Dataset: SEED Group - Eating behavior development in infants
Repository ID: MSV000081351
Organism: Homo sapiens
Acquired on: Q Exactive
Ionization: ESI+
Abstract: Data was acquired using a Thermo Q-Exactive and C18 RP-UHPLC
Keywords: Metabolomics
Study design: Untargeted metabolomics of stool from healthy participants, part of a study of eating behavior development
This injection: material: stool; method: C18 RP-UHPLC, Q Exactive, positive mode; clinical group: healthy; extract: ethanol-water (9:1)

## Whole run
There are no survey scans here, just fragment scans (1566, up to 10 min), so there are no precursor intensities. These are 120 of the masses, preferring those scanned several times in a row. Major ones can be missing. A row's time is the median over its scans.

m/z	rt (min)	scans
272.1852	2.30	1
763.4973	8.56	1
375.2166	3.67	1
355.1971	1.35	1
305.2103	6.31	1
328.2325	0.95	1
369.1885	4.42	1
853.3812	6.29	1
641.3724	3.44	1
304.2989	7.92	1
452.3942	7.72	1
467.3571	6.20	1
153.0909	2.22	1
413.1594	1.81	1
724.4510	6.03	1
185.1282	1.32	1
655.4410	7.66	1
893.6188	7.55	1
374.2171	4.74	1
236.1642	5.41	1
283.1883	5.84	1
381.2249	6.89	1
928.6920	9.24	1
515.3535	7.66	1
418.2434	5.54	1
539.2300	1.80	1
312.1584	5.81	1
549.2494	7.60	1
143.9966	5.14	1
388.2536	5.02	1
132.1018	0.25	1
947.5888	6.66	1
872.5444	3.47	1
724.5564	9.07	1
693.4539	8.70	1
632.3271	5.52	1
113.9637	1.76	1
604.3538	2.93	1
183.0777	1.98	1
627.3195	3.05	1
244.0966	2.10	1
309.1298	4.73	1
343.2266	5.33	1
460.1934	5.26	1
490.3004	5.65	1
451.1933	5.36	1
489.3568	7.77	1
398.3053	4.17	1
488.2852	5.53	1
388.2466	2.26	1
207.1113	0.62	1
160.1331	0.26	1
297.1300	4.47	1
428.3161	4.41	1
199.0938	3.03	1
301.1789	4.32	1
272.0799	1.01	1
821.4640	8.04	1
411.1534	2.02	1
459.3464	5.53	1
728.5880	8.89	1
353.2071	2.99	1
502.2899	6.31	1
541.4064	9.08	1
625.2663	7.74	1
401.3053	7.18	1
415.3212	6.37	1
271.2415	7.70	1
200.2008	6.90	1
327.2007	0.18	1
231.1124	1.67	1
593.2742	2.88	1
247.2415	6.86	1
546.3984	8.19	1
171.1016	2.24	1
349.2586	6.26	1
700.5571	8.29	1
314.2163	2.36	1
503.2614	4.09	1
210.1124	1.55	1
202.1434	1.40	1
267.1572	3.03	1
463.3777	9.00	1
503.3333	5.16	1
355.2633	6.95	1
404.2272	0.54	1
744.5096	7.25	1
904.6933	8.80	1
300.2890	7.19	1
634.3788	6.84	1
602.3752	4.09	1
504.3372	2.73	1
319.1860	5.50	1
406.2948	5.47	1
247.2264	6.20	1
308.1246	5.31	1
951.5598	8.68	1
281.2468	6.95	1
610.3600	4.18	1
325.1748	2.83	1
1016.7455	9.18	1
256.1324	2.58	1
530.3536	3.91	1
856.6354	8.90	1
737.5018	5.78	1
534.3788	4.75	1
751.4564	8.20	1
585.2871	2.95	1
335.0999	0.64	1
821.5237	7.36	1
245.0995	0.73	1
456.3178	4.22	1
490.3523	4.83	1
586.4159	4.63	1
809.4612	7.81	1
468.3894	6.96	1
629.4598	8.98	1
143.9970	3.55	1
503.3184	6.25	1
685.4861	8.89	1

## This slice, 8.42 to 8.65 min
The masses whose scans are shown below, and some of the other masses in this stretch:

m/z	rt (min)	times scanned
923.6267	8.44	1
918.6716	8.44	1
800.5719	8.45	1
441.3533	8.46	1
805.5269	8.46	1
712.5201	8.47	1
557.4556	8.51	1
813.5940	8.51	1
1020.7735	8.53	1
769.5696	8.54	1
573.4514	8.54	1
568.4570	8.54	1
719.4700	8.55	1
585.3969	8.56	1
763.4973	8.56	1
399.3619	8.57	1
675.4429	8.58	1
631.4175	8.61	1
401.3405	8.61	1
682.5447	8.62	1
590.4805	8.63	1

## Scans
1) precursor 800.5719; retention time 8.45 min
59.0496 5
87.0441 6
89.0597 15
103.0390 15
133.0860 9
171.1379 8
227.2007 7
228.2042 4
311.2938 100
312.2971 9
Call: [M+NH4]+ of C40H78O14; probably CCCCCCCCCCCCCCCCCC(=O)OCCOCCOCCOCCOCCOCCOCCOCCOCCOCCOCC(=O)O or a near isomer.
Annotated peaks:
- 59.0496 C3H7O+
- 87.0441 C4H7O2+
- 89.0597 C4H9O2+
- 103.0390 C4H7O3+
- 171.1379 C10H19O2+
- 227.2007 C14H27O2+
- 311.2938 C20H39O2+

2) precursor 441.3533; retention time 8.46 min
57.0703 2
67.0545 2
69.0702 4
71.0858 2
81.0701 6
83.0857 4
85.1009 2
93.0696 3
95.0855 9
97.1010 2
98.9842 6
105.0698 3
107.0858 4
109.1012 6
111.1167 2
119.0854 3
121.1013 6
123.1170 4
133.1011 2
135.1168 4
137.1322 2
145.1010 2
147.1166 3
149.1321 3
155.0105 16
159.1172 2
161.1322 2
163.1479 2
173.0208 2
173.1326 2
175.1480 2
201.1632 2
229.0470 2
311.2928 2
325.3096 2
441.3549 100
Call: Tentative composition C24H50NaO5+. This ion alone may not settle the call.
Annotated peaks:
- 57.0703 C4H9+
- 67.0545 C5H7+
- 69.0702 C5H9+
- 71.0858 C5H11+
- 81.0701 C6H9+
- 83.0857 C6H11+
- 85.1009 C6H13+
- 93.0696 C7H9+
- 95.0855 C7H11+
- 97.1010 C7H13+
- 105.0698 C8H9+
- 107.0858 C8H11+
- 109.1012 C8H13+
- 111.1167 C8H15+
- 119.0854 C9H11+
- 123.1170 C9H15+
- 135.1168 C10H15+
- 137.1322 C10H17+
- 145.1010 C11H13+
- 147.1166 C11H15+
- 149.1321 C11H17+
- 159.1172 C12H15+
- 161.1322 C12H17+
- 163.1479 C12H19+
- 173.1326 C13H17+
- 175.1480 C13H19+
- 201.1632 C15H21+
- 311.2928 C20H39O2+
- 325.3096 C21H41O2+
- 441.3549 C24H50NaO5+ (precursor)

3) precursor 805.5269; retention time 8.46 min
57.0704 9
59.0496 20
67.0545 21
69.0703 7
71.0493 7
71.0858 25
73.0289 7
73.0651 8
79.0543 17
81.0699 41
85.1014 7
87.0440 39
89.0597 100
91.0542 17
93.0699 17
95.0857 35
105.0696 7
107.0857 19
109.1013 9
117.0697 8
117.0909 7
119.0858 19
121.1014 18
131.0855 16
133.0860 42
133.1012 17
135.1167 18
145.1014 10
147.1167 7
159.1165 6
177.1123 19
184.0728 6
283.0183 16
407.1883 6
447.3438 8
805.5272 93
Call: Comes out with scan 1, and the two masses fit one molecule, C40H78O14, as [M+NH4]+ there and [M+Na]+ here. That would make the ion C40H78NaO14+.
Chance of each structure for C40H78O14 [M+Na]+:
- CCCCCCCCCCCCCCCCCC(=O)OCCOCCOCCOCCOCCOCCOCCOCCOCCOCCOCC(=O)O 39%
- not listed 61%
Annotated peaks:
- 57.0704 C4H9+
- 59.0496 C3H7O+
- 67.0545 C5H7+
- 69.0703 C5H9+
- 71.0493 C4H7O+
- 71.0858 C5H11+
- 73.0289 C3H5O2+
- 73.0651 C4H9O+
- 79.0543 C6H7+
- 81.0699 C6H9+
- 85.1014 C6H13+
- 87.0440 C4H7O2+
- 89.0597 C4H9O2+
- 91.0542 C7H7+
- 93.0699 C7H9+
- 95.0857 C7H11+
- 105.0696 C8H9+
- 107.0857 C8H11+
- 109.1013 C8H13+
- 117.0697 C9H9+
- 117.0909 C6H13O2+
- 119.0858 C9H11+
- 131.0855 C10H11+
- 135.1167 C10H15+
- 145.1014 C11H13+
- 147.1167 C11H15+
- 159.1165 C12H15+
- 177.1123 C8H17O4+
- 407.1883 C16H32NaO10+
- 447.3438 C26H48NaO4+
- 805.5272 C40H78NaO14+ (precursor)

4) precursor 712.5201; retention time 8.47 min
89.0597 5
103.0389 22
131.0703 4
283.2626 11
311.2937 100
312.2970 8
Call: [M+NH4]+ of C36H70O12; probably CCCCCCCCCCCCCCCCCC(=O)OCCOCCOCCOCCOCCOCCOCCOCCOCC(=O)O or a near isomer. Class: Carboxylic acids and derivatives.
Annotated peaks:
- 89.0597 C4H9O2+
- 103.0389 C4H7O3+
- 131.0703 C6H11O3+
- 283.2626 C18H35O2+
- 311.2937 C20H39O2+

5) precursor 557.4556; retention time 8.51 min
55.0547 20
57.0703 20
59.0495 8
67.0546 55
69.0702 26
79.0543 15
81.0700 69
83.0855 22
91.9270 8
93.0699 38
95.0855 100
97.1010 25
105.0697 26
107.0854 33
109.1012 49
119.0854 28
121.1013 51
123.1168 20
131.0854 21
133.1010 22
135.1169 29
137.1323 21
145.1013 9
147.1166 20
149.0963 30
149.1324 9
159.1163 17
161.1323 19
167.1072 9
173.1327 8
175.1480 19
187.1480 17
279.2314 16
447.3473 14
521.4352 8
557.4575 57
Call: Composition C36H61O4+; not identified further.
Annotated peaks:
- 55.0547 C4H7+
- 57.0703 C4H9+
- 59.0495 C3H7O+
- 67.0546 C5H7+
- 69.0702 C5H9+
- 79.0543 C6H7+
- 81.0700 C6H9+
- 83.0855 C6H11+
- 93.0699 C7H9+
- 95.0855 C7H11+
- 97.1010 C7H13+
- 105.0697 C8H9+
- 107.0854 C8H11+
- 109.1012 C8H13+
- 119.0854 C9H11+
- 123.1168 C9H15+
- 131.0854 C10H11+
- 135.1169 C10H15+
- 137.1323 C10H17+
- 145.1013 C11H13+
- 147.1166 C11H15+
- 149.0963 C10H13O+
- 149.1324 C11H17+
- 159.1163 C12H15+
- 161.1323 C12H17+
- 167.1072 C10H15O2+
- 173.1327 C13H17+
- 175.1480 C13H19+
- 187.1480 C14H19+
- 279.2314 C18H31O2+
- 447.3473 C28H47O4+
- 521.4352 C36H57O2+ loss of 2 H2O
- 557.4575 C36H61O4+ (precursor)

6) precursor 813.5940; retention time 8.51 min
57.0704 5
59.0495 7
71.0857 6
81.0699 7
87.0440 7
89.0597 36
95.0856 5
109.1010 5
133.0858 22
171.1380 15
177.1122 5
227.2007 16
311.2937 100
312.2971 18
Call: [M+H]+ of C42H84O14; a weak lead is CCCCCCCCCCCCCCCCCC(=O)OCCOCCOCCOCCOCCOCCOCCOCCOCCOCCOCCOCCO or something close to it. Class: Fatty Acyls.
Annotated peaks:
- 57.0704 C4H9+
- 59.0495 C3H7O+
- 71.0857 C5H11+
- 81.0699 C6H9+
- 87.0440 C4H7O2+
- 89.0597 C4H9O2+
- 95.0856 C7H11+
- 109.1010 C8H13+
- 171.1380 C10H19O2+
- 177.1122 C8H17O4+
- 227.2007 C14H27O2+
- 311.2937 C20H39O2+

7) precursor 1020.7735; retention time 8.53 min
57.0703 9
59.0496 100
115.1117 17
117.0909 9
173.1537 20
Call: Small ions: 59.0496 C3H7O+, 57.0703 C4H9+.

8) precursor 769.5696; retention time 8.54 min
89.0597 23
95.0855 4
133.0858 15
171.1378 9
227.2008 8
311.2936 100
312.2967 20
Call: [M+H]+ of C40H80O13; a weak lead is CCCCCCCCCCCCCCCCCC(=O)OCCOCCOCCOCCOCCOCCOCCOCCOCCOCCOCCO or something close to it.
Annotated peaks:
- 89.0597 C4H9O2+
- 95.0855 C7H11+
- 171.1378 C10H19O2+
- 227.2008 C14H27O2+
- 311.2936 C20H39O2+

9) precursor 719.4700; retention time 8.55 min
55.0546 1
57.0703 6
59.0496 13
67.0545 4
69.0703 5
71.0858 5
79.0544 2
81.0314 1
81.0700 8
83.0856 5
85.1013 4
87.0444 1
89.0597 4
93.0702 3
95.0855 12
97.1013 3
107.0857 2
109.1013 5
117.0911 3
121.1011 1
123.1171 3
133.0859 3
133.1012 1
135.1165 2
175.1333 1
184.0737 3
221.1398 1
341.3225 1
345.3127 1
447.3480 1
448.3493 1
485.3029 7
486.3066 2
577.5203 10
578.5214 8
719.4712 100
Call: Small ions: 135.1165 C10H15+, 123.1171 C9H15+, 117.0911 C6H13O2+, 109.1013 C8H13+, 107.0857 C8H11+, 97.1013 C7H13+, 95.0855 C7H11+, 93.0702 C7H9+, 89.0597 C4H9O2+, 87.0444 C4H7O2+, 85.1013 C6H13+, 83.0856 C6H11+, 81.0700 C6H9+, 79.0544 C6H7+, 71.0858 C5H11+, 69.0703 C5H9+, 67.0545 C5H7+, 59.0496 C3H7O+, 57.0703 C4H9+, 55.0546 C4H7+. Possible markers: 89.0597 (polyethylene glycol unit).

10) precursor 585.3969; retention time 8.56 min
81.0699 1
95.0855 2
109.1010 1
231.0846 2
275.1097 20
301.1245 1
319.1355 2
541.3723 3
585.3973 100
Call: [M+Na]+ of C30H58O9; a weak lead is CCCCCCCCCCCCCCCCCC(=O)OCCOCCOCCOCCOCCOCC(=O)O or something close to it. Class: Carboxylic acids and derivatives.
Annotated peaks:
- 81.0699 C6H9+
- 95.0855 C7H11+
- 109.1010 C8H13+
- 231.0846 C8H16NaO6+
- 275.1097 C10H20NaO7+
- 301.1245 C12H22NaO7+
- 319.1355 C12H24NaO8+
- 585.3973 C30H58NaO9+ (precursor)

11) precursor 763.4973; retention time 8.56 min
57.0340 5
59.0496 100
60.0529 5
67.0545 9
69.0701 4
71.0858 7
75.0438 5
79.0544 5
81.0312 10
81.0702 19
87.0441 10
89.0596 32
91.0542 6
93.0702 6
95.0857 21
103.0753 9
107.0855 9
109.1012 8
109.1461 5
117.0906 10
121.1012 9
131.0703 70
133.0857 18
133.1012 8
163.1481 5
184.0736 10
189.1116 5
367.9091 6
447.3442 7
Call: Small ions: 163.1481 C12H19+, 131.0703 C6H11O3+, 109.1012 C8H13+, 107.0855 C8H11+, 95.0857 C7H11+, 93.0702 C7H9+, 91.0542 C7H7+, 89.0596 C4H9O2+, 87.0441 C4H7O2+, 81.0702 C6H9+, 75.0438 C3H7O2+, 71.0858 C5H11+, 67.0545 C5H7+, 59.0496 C3H7O+, 57.0340 C3H5O+. Possible markers: 89.0596 (polyethylene glycol unit).

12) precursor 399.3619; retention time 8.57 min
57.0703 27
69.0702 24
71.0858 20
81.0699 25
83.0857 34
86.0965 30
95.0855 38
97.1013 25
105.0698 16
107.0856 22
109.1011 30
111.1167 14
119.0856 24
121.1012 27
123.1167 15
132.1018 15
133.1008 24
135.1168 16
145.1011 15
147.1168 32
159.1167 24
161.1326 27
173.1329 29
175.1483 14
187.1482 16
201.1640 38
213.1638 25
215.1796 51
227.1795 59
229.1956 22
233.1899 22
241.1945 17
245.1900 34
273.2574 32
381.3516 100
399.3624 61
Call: Neutral losses: H2O to 381.3516. Small ions: 173.1329 C13H17+, 161.1326 C12H17+, 159.1167 C12H15+, 147.1168 C11H15+, 145.1011 C11H13+, 135.1168 C10H15+, 123.1167 C9H15+, 119.0856 C9H11+, 111.1167 C8H15+, 109.1011 C8H13+, 107.0856 C8H11+, 105.0698 C8H9+, 97.1013 C7H13+, 95.0855 C7H11+, 86.0965 C5H12N+, 83.0857 C6H11+, 81.0699 C6H9+, 71.0858 C5H11+, 69.0702 C5H9+, 57.0703 C4H9+. Possible markers: 86.0965 (leucine or isoleucine immonium).

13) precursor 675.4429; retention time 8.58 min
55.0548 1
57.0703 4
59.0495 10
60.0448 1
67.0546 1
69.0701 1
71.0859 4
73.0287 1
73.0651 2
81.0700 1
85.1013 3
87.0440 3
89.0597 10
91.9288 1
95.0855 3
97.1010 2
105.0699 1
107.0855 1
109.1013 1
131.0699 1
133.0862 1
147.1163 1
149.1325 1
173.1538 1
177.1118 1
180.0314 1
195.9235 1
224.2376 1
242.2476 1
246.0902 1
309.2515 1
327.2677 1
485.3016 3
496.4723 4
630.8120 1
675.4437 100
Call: Tentative formulas, best first: C34H63N2O11+, score 0.16. Small ions: 173.1538 C10H21O2+, 149.1325 C11H17+, 147.1163 C11H15+, 109.1013 C8H13+, 107.0855 C8H11+, 105.0699 C8H9+, 97.1010 C7H13+, 95.0855 C7H11+, 89.0597 C4H9O2+, 87.0440 C4H7O2+, 85.1013 C6H13+, 81.0700 C6H9+, 73.0651 C4H9O+, 73.0287 C3H5O2+, 71.0859 C5H11+, 69.0701 C5H9+, 67.0546 C5H7+, 60.0448 C2H6NO+, 59.0495 C3H7O+, 57.0703 C4H9+, 55.0548 C4H7+. Possible markers: 89.0597 (polyethylene glycol unit).

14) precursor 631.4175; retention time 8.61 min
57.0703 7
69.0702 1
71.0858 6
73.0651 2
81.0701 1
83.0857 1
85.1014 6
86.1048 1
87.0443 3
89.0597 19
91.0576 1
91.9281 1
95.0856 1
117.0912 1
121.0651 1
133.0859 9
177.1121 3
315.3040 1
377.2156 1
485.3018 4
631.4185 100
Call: Tentative formulas, best first: C37H59O8+, score 0.18; C35H60NaO8+, score 0.17; C32H59N2O10+, score 0.12. Small ions: 121.0651 C8H9O+, 95.0856 C7H11+, 89.0597 C4H9O2+, 87.0443 C4H7O2+, 85.1014 C6H13+, 83.0857 C6H11+, 81.0701 C6H9+, 73.0651 C4H9O+, 71.0858 C5H11+, 69.0702 C5H9+, 57.0703 C4H9+. Possible markers: 89.0597 (polyethylene glycol unit).

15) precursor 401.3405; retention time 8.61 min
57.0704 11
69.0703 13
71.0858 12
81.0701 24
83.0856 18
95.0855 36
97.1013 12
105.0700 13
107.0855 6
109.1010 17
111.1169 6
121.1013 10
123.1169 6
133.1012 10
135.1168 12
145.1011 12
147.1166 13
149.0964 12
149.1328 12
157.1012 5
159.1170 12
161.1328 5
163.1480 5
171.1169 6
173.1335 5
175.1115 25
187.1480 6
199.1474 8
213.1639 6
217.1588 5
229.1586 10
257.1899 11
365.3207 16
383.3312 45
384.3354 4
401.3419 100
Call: [M+H]+ of C27H44O2; probably 7-Oxocholesterol, CC(C)CCCC(C)C1CCC2C3C(=O)C=C4CC(O)CCC4(C)C3CCC12C or a near isomer.
Chance of each structure for C27H44O2 [M+H]+:
- 7-Oxocholesterol, CC(C)CCCC(C)C1CCC2C3C(=O)C=C4CC(O)CCC4(C)C3CCC12C 44%
- CC(C)CCCC(C)C1CCC2C3C(=O)C4OC45CCCCC5(C)C3CCC12C 6%
- 7-Dehydrocholesterol 5,6-oxide, CC(C)CCCC(C)C1CCC2C3=CC4OC45CC(O)CCC5(C)C3CCC21C 4%
- not listed 46%
Annotated peaks:
- 57.0704 C4H9+
- 69.0703 C5H9+
- 71.0858 C5H11+
- 81.0701 C6H9+
- 83.0856 C6H11+
- 95.0855 C7H11+
- 97.1013 C7H13+
- 105.0700 C8H9+
- 107.0855 C8H11+
- 109.1010 C8H13+
- 111.1169 C8H15+
- 123.1169 C9H15+
- 135.1168 C10H15+
- 145.1011 C11H13+
- 147.1166 C11H15+
- 149.0964 C10H13O+
- 149.1328 C11H17+
- 157.1012 C12H13+
- 159.1170 C12H15+
- 161.1328 C12H17+
- 163.1480 C12H19+
- 171.1169 C13H15+
- 173.1335 C13H17+
- 175.1115 C12H15O+
- 187.1480 C14H19+
- 199.1474 C15H19+
- 213.1639 C16H21+
- 217.1588 C15H21O+
- 229.1586 C16H21O+
- 257.1899 C18H25O+
- 365.3207 C27H41+ loss of 2 H2O
- 383.3312 C27H43O+ loss of H2O
- 401.3419 C27H45O2+ (precursor)

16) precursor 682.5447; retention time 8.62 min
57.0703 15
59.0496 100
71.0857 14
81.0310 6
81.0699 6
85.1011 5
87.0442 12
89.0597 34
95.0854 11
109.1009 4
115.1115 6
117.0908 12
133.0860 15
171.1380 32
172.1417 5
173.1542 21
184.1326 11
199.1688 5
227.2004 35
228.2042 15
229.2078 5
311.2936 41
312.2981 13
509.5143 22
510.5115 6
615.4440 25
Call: Tentative formulas, best first: C36H76NO10+, score 0.21. Small ions: 173.1542 C10H21O2+, 95.0854 C7H11+, 89.0597 C4H9O2+, 87.0442 C4H7O2+, 85.1011 C6H13+, 81.0699 C6H9+, 71.0857 C5H11+, 59.0496 C3H7O+, 57.0703 C4H9+. Possible markers: 89.0597 (polyethylene glycol unit).

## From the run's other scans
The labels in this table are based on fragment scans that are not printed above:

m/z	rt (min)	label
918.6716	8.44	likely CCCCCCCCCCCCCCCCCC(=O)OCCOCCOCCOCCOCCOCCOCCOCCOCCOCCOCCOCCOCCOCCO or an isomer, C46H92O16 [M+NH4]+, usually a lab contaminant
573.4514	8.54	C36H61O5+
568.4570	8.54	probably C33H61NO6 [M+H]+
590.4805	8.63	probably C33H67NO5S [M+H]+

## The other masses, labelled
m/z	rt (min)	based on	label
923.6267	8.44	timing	probably [M+Na]+ of the molecule that gives 918.6716 (C46H92O16), usually a lab contaminant
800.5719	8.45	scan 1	likely CCCCCCCCCCCCCCCCCC(=O)OCCOCCOCCOCCOCCOCCOCCOCCOCCOCCOCC(=O)O or an isomer, C40H78O14 [M+NH4]+, usually a lab contaminant
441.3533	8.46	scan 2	tentatively C24H50NaO5+
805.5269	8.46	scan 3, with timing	probably [M+Na]+ of the molecule that gives 800.5719 (C40H78O14), usually a lab contaminant
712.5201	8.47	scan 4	likely CCCCCCCCCCCCCCCCCC(=O)OCCOCCOCCOCCOCCOCCOCCOCCOCC(=O)O or an isomer, C36H70O12 [M+NH4]+, usually a lab contaminant
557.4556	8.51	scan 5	C36H61O4+
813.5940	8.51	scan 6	tentatively CCCCCCCCCCCCCCCCCC(=O)OCCOCCOCCOCCOCCOCCOCCOCCOCCOCCOCCOCCO or an isomer, C42H84O14 [M+H]+, usually a lab contaminant
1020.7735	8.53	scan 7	not assigned
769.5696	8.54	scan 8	tentatively CCCCCCCCCCCCCCCCCC(=O)OCCOCCOCCOCCOCCOCCOCCOCCOCCOCCOCCO or an isomer, C40H80O13 [M+H]+, usually a lab contaminant
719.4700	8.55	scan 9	not assigned
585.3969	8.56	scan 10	tentatively CCCCCCCCCCCCCCCCCC(=O)OCCOCCOCCOCCOCCOCC(=O)O or an isomer, C30H58O9 [M+Na]+, usually a lab contaminant
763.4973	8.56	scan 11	not assigned
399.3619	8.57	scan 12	not assigned
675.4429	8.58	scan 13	not assigned
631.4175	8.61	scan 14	not assigned
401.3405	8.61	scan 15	likely 7-Oxocholesterol or an isomer, C27H44O2 [M+H]+
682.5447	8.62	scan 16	not assigned

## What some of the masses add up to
- At 8.44 min, 2 masses probably come from one molecule, likely CCCCCCCCCCCCCCCCCC(=O)OCCOCCOCCOCCOCCOCCOCCOCCOCCOCCOCCOCCOCCOCCO or an isomer (C46H92O16), usually a lab contaminant: 918.6716 [M+NH4]+ and 923.6267 [M+Na]+.
- At 8.45 min, 2 masses probably come from one molecule, likely CCCCCCCCCCCCCCCCCC(=O)OCCOCCOCCOCCOCCOCCOCCOCCOCCOCCOCC(=O)O or an isomer (C40H78O14), usually a lab contaminant: 800.5719 [M+NH4]+ and 805.5269 [M+Na]+.